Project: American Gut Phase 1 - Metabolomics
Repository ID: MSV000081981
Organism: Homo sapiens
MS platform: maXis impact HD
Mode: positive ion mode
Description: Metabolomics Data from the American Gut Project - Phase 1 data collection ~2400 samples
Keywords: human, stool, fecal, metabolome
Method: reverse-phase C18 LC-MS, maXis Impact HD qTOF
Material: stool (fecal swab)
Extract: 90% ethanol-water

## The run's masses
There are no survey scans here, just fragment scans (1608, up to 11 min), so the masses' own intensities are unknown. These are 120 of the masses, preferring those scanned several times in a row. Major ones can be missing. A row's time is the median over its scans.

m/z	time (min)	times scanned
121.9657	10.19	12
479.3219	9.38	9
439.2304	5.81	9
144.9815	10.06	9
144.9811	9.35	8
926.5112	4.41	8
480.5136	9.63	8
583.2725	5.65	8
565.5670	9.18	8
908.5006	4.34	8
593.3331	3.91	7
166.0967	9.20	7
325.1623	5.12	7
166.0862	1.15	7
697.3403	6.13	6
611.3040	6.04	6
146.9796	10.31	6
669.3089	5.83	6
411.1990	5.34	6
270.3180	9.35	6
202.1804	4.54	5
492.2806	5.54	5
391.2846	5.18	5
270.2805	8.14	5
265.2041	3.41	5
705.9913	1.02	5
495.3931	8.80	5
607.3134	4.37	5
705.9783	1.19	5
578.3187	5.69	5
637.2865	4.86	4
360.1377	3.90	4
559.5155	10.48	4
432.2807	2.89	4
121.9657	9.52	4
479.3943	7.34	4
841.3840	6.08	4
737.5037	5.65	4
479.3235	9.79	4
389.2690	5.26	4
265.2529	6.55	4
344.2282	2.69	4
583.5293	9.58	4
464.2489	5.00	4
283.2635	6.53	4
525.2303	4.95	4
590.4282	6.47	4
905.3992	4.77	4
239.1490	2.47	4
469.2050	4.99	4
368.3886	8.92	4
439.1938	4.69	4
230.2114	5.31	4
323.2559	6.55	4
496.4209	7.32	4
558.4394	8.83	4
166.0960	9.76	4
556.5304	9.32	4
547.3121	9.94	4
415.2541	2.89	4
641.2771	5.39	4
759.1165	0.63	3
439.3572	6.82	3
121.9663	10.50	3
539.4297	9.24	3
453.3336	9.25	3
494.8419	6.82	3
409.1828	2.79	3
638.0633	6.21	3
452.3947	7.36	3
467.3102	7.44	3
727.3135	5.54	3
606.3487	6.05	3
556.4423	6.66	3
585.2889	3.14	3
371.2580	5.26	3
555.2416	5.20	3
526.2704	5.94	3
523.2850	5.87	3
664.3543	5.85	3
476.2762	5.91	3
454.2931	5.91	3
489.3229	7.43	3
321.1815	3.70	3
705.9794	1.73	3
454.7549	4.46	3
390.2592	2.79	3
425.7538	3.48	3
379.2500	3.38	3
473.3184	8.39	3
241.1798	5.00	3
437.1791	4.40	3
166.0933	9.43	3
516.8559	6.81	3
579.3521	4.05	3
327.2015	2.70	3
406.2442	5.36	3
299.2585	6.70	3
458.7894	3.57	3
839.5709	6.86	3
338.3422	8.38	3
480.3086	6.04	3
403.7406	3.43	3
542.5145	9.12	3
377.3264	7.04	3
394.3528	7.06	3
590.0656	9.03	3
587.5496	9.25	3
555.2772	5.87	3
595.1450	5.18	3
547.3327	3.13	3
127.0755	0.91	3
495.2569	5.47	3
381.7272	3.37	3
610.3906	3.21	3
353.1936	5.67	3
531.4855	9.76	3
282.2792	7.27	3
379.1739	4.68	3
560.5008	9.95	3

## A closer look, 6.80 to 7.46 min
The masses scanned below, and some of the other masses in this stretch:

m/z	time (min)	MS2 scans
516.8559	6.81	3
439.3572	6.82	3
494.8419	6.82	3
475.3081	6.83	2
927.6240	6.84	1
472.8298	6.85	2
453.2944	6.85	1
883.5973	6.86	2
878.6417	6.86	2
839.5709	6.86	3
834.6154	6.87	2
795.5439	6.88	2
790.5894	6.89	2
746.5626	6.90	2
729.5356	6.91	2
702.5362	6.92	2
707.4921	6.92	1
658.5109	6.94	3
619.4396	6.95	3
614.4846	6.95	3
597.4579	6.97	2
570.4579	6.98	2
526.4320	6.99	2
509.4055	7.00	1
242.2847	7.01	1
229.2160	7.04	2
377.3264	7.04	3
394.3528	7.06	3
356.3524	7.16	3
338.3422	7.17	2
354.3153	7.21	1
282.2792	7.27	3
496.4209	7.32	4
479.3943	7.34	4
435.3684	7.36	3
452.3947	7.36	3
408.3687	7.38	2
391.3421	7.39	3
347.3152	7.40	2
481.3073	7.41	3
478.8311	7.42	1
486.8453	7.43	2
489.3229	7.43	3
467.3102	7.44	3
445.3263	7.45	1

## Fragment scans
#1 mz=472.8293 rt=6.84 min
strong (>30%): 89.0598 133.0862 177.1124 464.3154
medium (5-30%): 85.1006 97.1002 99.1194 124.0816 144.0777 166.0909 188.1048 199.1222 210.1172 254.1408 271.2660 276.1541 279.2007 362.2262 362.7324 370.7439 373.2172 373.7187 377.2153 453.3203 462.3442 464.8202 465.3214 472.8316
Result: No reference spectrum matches. No confident formula. Low-mass fragments fit 97.1002 C7H13+, 89.0598 C4H9O2+, 85.1006 C6H13+.

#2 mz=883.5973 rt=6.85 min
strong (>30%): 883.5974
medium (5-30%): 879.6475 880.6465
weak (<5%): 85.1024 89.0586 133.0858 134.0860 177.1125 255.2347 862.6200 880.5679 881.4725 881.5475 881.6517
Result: Tentative composition C43H88NaO16+. Another ion of the same compound would help confirm this.

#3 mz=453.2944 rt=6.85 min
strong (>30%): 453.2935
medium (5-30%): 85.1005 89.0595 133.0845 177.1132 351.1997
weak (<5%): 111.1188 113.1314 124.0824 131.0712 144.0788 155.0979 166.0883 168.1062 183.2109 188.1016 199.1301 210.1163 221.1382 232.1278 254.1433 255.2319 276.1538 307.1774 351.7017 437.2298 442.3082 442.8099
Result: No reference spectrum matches. No confident formula. Low-mass fragments fit 113.1314 C8H17+, 89.0595 C4H9O2+, 85.1005 C6H13+.

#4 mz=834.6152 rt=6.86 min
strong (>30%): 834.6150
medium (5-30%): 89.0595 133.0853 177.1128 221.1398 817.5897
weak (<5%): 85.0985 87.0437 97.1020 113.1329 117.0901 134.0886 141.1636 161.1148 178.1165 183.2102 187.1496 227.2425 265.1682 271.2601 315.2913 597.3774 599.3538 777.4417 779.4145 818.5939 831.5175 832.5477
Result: Tentative composition C41H88NO15+. Estimated probability 0.68.
Annotated peaks:
m/z 87.0437 C4H7O2+
m/z 89.0595 C4H9O2+
m/z 113.1329 C8H17+
m/z 117.0901 C6H13O2+
m/z 141.1636 C10H21+
m/z 183.2102 C13H27+
m/z 221.1398 C13H19NO2+•
m/z 817.5897 C41H85O15+ (NH3 lost)
m/z 834.6150 precursor

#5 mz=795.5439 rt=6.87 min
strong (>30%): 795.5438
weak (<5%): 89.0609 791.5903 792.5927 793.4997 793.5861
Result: Tentative composition C39H80NaO14+. Another ion of the same compound would help confirm this.

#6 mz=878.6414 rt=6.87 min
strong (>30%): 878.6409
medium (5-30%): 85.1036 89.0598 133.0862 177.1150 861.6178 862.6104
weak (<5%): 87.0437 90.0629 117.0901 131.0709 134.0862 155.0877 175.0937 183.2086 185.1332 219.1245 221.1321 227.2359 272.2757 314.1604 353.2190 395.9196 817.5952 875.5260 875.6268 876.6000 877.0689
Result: Tentative composition C43H92NO16+. Estimated probability 0.58.
Annotated peaks:
m/z 87.0437 C4H7O2+
m/z 89.0598 C4H9O2+
m/z 117.0901 C6H13O2+
m/z 131.0709 C6H11O3+
m/z 185.1332 C14H17+
m/z 221.1321 C17H17+
m/z 227.2359 C15H31O+
m/z 314.1604 C15H24NO6+
m/z 861.6178 C43H89O16+ (NH3 lost)
m/z 862.6104 C42H88NO16+ (CH4 lost)
m/z 878.6409 precursor

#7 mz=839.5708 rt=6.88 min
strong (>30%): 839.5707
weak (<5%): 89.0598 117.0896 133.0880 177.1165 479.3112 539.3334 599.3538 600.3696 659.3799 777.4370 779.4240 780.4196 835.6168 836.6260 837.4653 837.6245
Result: Tentative composition C41H84NaO15+. Another ion of the same compound would help confirm this.

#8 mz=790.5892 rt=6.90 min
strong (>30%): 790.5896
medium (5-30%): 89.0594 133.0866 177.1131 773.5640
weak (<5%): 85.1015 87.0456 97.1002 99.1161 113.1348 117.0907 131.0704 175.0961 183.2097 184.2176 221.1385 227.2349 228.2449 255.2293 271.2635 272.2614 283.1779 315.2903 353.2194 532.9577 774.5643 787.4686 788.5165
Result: Ion C39H84NO14+, likely [M+NH4]+ of C39H80O14; structure open. Estimated probability 0.89.
Annotated peaks:
m/z 85.1015 C6H13+
m/z 89.0594 C4H9O2+
m/z 97.1002 C7H13+
m/z 99.1161 C7H15+
m/z 117.0907 C6H13O2+
m/z 131.0704 C6H11O3+
m/z 175.0961 C8H15O4+
m/z 183.2097 C13H27+
m/z 221.1385 C10H21O5+
m/z 271.2635 C17H35O2+
m/z 315.2903 C19H39O3+
m/z 773.5640 C39H81O14+ (NH3 lost)
m/z 790.5896 precursor
Structure candidates for C39H80O14 [M+NH4]+, most likely first:
CCCCCCCCCCCCCOCCOCCOCCOCCOCCOCCOCCOCCOCCOCCOCCOCCOCCO, p=37%
CC(C)CCCCCCCCCCOCCOCCOCCOCCOCCOCCOCCOCCOCCOCCOCCOCCOCCO, p=6%
other, p=57%

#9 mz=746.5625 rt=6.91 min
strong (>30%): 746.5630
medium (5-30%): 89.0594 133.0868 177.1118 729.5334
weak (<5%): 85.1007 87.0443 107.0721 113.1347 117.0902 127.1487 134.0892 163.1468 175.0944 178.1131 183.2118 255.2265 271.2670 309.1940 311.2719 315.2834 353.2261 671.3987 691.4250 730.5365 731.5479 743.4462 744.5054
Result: Ion C37H80NO13+, likely [M+NH4]+ of C37H76O13; structure open. Estimated probability 0.93.
Annotated peaks:
m/z 85.1007 C6H13+
m/z 87.0443 C4H7O2+
m/z 89.0594 C4H9O2+
m/z 117.0902 C6H13O2+
m/z 127.1487 C9H19+
m/z 163.1468 C12H19+
m/z 311.2719 C23H35+
m/z 353.2261 C27H29+
m/z 729.5334 C37H77O13+ (NH3 lost)
m/z 746.5630 precursor
Structure candidates for C37H76O13 [M+NH4]+, most likely first:
CCCCCCCCCCCCCOCCOCCOCCOCCOCCOCCOCCOCCOCCOCCOCCOCCO, p=34%
CC(C)CCCCCCCCCCOCCOCCOCCOCCOCCOCCOCCOCCOCCOCCOCCOCCO, p=6%
other, p=60%

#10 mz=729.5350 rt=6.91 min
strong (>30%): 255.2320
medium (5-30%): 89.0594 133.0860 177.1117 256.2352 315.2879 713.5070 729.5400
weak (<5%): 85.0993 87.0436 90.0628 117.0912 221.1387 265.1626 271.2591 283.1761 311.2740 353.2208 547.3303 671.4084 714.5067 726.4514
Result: Elutes with scan 9, and together they fit one molecule, C37H76O13, as [M+NH4]+ there and [M+H]+ here. That would make the ion C37H77O13+.
Annotated peaks:
m/z 89.0594 C4H9O2+
m/z 255.2320 C16H31O2+
m/z 265.1626 C12H25O6+
m/z 311.2740 C23H35+
m/z 315.2879 C19H39O3+
m/z 713.5070 C36H73O13+ (CH4 lost)
m/z 729.5400 precursor

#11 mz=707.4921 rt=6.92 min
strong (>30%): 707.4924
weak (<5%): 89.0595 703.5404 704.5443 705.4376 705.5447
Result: Tentative composition C35H72NaO12+. Another ion of the same compound would help confirm this.

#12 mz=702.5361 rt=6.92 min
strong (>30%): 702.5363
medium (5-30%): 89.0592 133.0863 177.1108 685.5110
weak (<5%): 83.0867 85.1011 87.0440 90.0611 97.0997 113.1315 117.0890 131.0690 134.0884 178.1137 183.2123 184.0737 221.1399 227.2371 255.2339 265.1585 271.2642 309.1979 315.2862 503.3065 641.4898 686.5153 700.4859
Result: [M+NH4]+ of C35H72O12; a weak lead is CCCCCCCCCCCCCOCCOCCOCCOCCOCCOCCOCCOCCOCCOCCOCCO or something close to it. Estimated probability 0.52.
Annotated peaks:
m/z 85.1011 C6H13+
m/z 87.0440 C4H7O2+
m/z 89.0592 C4H9O2+
m/z 113.1315 C8H17+
m/z 131.0690 C6H11O3+
m/z 221.1399 C13H19NO2+•
m/z 227.2371 C15H31O+
m/z 271.2642 C17H35O2+
m/z 503.3065 C22H47O12+
m/z 685.5110 C35H73O12+ (NH3 lost)
m/z 702.5363 precursor
Structure candidates for C35H72O12 [M+NH4]+, most likely first:
CCCCCCCCCCCCCOCCOCCOCCOCCOCCOCCOCCOCCOCCOCCOCCO, p=41%
CC(C)CCCCCCCCCCOCCOCCOCCOCCOCCOCCOCCOCCOCCOCCOCCO, p=7%
other, p=52%

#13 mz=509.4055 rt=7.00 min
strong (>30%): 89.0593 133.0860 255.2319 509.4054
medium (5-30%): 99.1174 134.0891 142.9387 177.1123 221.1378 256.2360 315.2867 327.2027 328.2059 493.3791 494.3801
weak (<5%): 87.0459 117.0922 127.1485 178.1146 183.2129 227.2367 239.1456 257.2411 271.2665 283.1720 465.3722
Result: Ion C27H57O8+, likely [M+H]+ of C27H56O8; structure open. Estimated probability 0.95.
Annotated peaks:
m/z 99.1174 C7H15+
m/z 255.2319 C16H31O2+
m/z 327.2027 C14H31O8+
m/z 509.4054 precursor
Structure candidates for C27H56O8 [M+H]+, most likely first:
CCCCCCCCCCCCCOCCOCCOCCOCCOCCOCCOCCO, p=20%
CC(C)CCCCCCCCCCOCCOCCOCCOCCOCCOCCOCCO, p=5%
other, p=75%

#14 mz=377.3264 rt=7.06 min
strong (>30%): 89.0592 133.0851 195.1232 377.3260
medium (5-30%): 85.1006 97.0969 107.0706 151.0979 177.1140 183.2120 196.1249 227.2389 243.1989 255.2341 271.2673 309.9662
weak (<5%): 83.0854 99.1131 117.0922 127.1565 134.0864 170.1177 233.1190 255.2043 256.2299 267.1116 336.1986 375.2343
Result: Ion C21H45O5+, likely [M+H]+ of C21H44O5; structure open. Estimated probability 0.95. Likely class: Organooxygen compounds.
Annotated peaks:
m/z 83.0854 C6H11+
m/z 85.1006 C6H13+
m/z 107.0706 C4H11O3+
m/z 195.1232 C8H19O5+
m/z 377.3260 precursor
Structure candidates for C21H44O5 [M+H]+, most likely first:
2-[2-[2-(2-tridecoxyethoxy)ethoxy]ethoxy]ethanol, CCCCCCCCCCCCCOCCOCCOCCOCCO, p=43%
2-[2-[2-[2-(11-methyldodecoxy)ethoxy]ethoxy]ethoxy]ethanol, CC(C)CCCCCCCCCCOCCOCCOCCOCCO, p=5%
other, p=52%

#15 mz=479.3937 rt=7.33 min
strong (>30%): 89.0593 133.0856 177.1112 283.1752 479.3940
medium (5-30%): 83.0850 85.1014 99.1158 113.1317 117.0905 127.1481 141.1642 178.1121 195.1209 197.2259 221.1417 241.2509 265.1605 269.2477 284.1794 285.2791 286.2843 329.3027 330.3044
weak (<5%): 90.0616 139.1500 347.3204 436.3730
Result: Ion C26H55O7+, likely [M+H]+ of C26H54O7; structure open. Estimated probability 0.97.
Annotated peaks:
m/z 83.0850 C6H11+
m/z 85.1014 C6H13+
m/z 99.1158 C7H15+
m/z 113.1317 C8H17+
m/z 117.0905 C6H13O2+
m/z 127.1481 C9H19+
m/z 141.1642 C10H21+
m/z 197.2259 C14H29+
m/z 241.2509 C16H33O+
m/z 283.1752 C12H27O7+
m/z 285.2791 C18H37O2+
m/z 329.3027 C20H41O3+
m/z 479.3940 precursor
Structure candidates for C26H54O7 [M+H]+, most likely first:
3,6,9,12,15,18-Hexaoxadotriacontan-1-ol, CCCCCCCCCCCCCCOCCOCCOCCOCCOCCOCCO, p=47%
other, p=53%

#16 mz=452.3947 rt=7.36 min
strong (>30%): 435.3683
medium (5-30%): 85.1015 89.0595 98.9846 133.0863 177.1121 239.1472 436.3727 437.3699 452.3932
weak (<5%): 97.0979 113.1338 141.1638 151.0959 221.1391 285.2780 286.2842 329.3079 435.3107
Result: [M+NH4]+ of C24H50O6; a weak lead is CCCCCCCCCCCCCCOCCOCCOCCOCCOCCO or something close to it. Estimated probability 0.65.
Annotated peaks:
m/z 85.1015 C6H13+
m/z 239.1472 C10H23O6+
m/z 435.3683 C24H51O6+ (NH3 lost)
m/z 452.3932 precursor

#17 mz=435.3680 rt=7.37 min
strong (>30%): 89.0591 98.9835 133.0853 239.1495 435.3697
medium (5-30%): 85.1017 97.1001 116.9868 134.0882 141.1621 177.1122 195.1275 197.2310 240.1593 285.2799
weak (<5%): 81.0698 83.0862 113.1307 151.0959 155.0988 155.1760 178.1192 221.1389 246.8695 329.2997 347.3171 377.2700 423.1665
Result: Comes out with scan 16, and the two masses fit one molecule, C24H50O6, as [M+NH4]+ there and [M+H]+ here. The ion is then C24H51O6+.
Annotated peaks:
m/z 81.0698 C6H9+
m/z 83.0862 C6H11+
m/z 85.1017 C6H13+
m/z 97.1001 C7H13+
m/z 151.0959 C6H15O4+
m/z 239.1495 C10H23O6+
m/z 285.2799 C18H37O2+
m/z 347.3171 C20H43O4+ (C4H8O2 lost)
m/z 435.3697 precursor
Structure candidates for C24H50O6 [M+H]+, most likely first:
CCCCCCCCCCCCCCOCCOCCOCCOCCOCCO, p=47%
other, p=53%

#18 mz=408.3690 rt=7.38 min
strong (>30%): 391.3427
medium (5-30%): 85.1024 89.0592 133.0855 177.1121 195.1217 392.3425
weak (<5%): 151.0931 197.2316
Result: [M+NH4]+ of C22H46O5; a weak lead is 2-[2-[2-(2-tetradecoxyethoxy)ethoxy]ethoxy]ethanol, CCCCCCCCCCCCCCOCCOCCOCCOCCO or something close to it. Estimated probability 0.61.
Annotated peaks:
m/z 195.1217 C8H19O5+
m/z 391.3427 C22H47O5+ (NH3 lost)

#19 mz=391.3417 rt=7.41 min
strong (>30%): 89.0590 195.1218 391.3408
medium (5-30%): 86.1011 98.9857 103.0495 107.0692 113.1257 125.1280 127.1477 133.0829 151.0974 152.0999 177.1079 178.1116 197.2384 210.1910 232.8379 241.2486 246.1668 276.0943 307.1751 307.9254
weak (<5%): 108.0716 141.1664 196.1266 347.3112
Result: Elutes with scan 18, and the two masses fit one molecule, C22H46O5, as [M+NH4]+ there and [M+H]+ here. [M+H]+ of C22H46O5; a weak lead is 2-[2-[2-(2-tetradecoxyethoxy)ethoxy]ethoxy]ethanol, CCCCCCCCCCCCCCOCCOCCOCCOCCO or something close to it. A better scan would help confirm this. Estimated probability 0.54.
Annotated peaks:
m/z 107.0692 C4H11O3+
m/z 127.1477 C9H19+
m/z 195.1218 C8H19O5+
m/z 391.3408 precursor

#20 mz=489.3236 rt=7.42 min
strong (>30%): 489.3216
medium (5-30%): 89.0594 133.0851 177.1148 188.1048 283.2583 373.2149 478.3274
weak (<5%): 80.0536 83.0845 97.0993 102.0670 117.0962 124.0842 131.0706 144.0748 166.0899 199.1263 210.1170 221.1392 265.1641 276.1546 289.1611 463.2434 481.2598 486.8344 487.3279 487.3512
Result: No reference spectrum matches. No confident formula. Low-mass fragments fit 131.0706 C6H11O3+, 89.0594 C4H9O2+, 83.0845 C6H11+.

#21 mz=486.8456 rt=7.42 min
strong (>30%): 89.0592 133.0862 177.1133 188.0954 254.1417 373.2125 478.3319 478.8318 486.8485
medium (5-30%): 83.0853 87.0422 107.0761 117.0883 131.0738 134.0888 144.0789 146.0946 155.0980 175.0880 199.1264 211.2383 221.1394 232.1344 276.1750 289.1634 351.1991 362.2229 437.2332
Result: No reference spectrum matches. No confident formula. Low-mass fragments fit 89.0592 C4H9O2+, 83.0853 C6H11+.

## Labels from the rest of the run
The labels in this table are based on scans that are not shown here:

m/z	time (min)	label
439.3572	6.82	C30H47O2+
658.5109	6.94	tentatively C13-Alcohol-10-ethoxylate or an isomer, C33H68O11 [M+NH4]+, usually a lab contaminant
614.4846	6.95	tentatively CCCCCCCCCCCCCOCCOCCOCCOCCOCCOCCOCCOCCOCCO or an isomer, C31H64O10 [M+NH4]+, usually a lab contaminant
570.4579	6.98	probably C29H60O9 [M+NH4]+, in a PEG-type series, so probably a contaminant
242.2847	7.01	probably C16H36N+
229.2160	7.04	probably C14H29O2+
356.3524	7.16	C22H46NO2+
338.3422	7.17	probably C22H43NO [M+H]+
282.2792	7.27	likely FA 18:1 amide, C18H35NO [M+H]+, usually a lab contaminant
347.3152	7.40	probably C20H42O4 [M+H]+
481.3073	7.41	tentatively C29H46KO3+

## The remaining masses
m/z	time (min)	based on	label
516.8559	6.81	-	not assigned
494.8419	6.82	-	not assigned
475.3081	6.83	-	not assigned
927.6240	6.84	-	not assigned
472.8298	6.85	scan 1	not assigned
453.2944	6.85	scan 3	not assigned
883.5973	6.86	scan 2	tentatively C43H88NaO16+
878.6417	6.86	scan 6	tentatively C43H92NO16+, in a PEG-type series, so probably a contaminant
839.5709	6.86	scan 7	tentatively C41H84NaO15+
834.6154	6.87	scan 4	tentatively C41H88NO15+, in a PEG-type series, so probably a contaminant
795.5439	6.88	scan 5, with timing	probably [M+Na]+ of the molecule that gives 790.5894 (C39H80O14), in a PEG-type series, so probably a contaminant
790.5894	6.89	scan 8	probably C39H80O14 [M+NH4]+, in a PEG-type series, so probably a contaminant
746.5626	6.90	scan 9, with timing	probably [M+NH4]+ of the molecule that gives 729.5356 (C37H76O13)
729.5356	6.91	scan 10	probably C37H76O13 [M+H]+
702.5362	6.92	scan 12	tentatively CCCCCCCCCCCCCOCCOCCOCCOCCOCCOCCOCCOCCOCCOCCOCCO or an isomer, C35H72O12 [M+NH4]+, usually a lab contaminant
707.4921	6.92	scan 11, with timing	probably [M+Na]+ of the molecule that gives 702.5362 (C35H72O12), usually a lab contaminant
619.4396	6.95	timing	probably [M+Na]+ of the molecule that gives 614.4846 (tentatively CCCCCCCCCCCCCOCCOCCOCCOCCOCCOCCOCCOCCOCCO or an isomer), usually a lab contaminant
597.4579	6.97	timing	probably [M+H]+ of the molecule that gives 614.4846 (tentatively CCCCCCCCCCCCCOCCOCCOCCOCCOCCOCCOCCOCCOCCO or an isomer), usually a lab contaminant
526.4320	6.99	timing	probably [M+NH4]+ of the molecule that gives 509.4055 (C27H56O8)
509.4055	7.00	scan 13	probably C27H56O8 [M+H]+
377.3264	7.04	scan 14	probably C21H44O5 [M+H]+
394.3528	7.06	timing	probably [M+NH4]+ of the molecule that gives 377.3264 (C21H44O5)
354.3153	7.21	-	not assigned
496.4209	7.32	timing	probably [M+NH4]+ of the molecule that gives 479.3943 (C26H54O7)
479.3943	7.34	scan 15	probably C26H54O7 [M+H]+
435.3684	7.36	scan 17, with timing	probably [M+H]+ of the molecule that gives 452.3947 (tentatively CCCCCCCCCCCCCCOCCOCCOCCOCCOCCO or an isomer), usually a lab contaminant
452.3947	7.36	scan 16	tentatively CCCCCCCCCCCCCCOCCOCCOCCOCCOCCO or an isomer, C24H50O6 [M+NH4]+, usually a lab contaminant
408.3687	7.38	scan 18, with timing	probably [M+NH4]+ of the molecule that gives 391.3421 (C22H46O5), usually a lab contaminant
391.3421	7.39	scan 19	tentatively 2-[2-[2-(2-tetradecoxyethoxy)ethoxy]ethoxy]ethanol or an isomer, C22H46O5 [M+H]+, usually a lab contaminant
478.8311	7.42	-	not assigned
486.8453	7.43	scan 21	not assigned
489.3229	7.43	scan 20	not assigned
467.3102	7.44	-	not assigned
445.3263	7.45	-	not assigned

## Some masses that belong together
- At 6.89 min, 2 masses probably come from one molecule, C39H80O14, in a PEG-type series, so probably a contaminant: 790.5894 [M+NH4]+ and 795.5439 [M+Na]+.
- At 6.91 min, 2 masses probably come from one molecule, C37H76O13: 729.5356 [M+H]+ and 746.5626 [M+NH4]+.
- At 6.92 min, 2 masses probably come from one molecule, tentatively CCCCCCCCCCCCCOCCOCCOCCOCCOCCOCCOCCOCCOCCOCCOCCO or an isomer (C35H72O12), usually a lab contaminant: 702.5362 [M+NH4]+ and 707.4921 [M+Na]+.
- At 6.95 min, 3 masses probably come from one molecule, tentatively CCCCCCCCCCCCCOCCOCCOCCOCCOCCOCCOCCOCCOCCO or an isomer (C31H64O10), usually a lab contaminant: 614.4846 [M+NH4]+, 597.4579 [M+H]+ and 619.4396 [M+Na]+.
- At 7.00 min, 2 masses probably come from one molecule, C27H56O8: 509.4055 [M+H]+ and 526.4320 [M+NH4]+.
- At 7.04 min, 2 masses probably come from one molecule, C21H44O5: 377.3264 [M+H]+ and 394.3528 [M+NH4]+.
- At 7.34 min, 2 masses probably come from one molecule, C26H54O7: 479.3943 [M+H]+ and 496.4209 [M+NH4]+.
- At 7.36 min, 2 masses probably come from one molecule, tentatively CCCCCCCCCCCCCCOCCOCCOCCOCCOCCO or an isomer (C24H50O6), usually a lab contaminant: 452.3947 [M+NH4]+ and 435.3684 [M+H]+.
- At 7.39 min, 2 masses probably come from one molecule, tentatively 2-[2-[2-(2-tetradecoxyethoxy)ethoxy]ethoxy]ethanol or an isomer (C22H46O5), usually a lab contaminant: 391.3421 [M+H]+ and 408.3687 [M+NH4]+.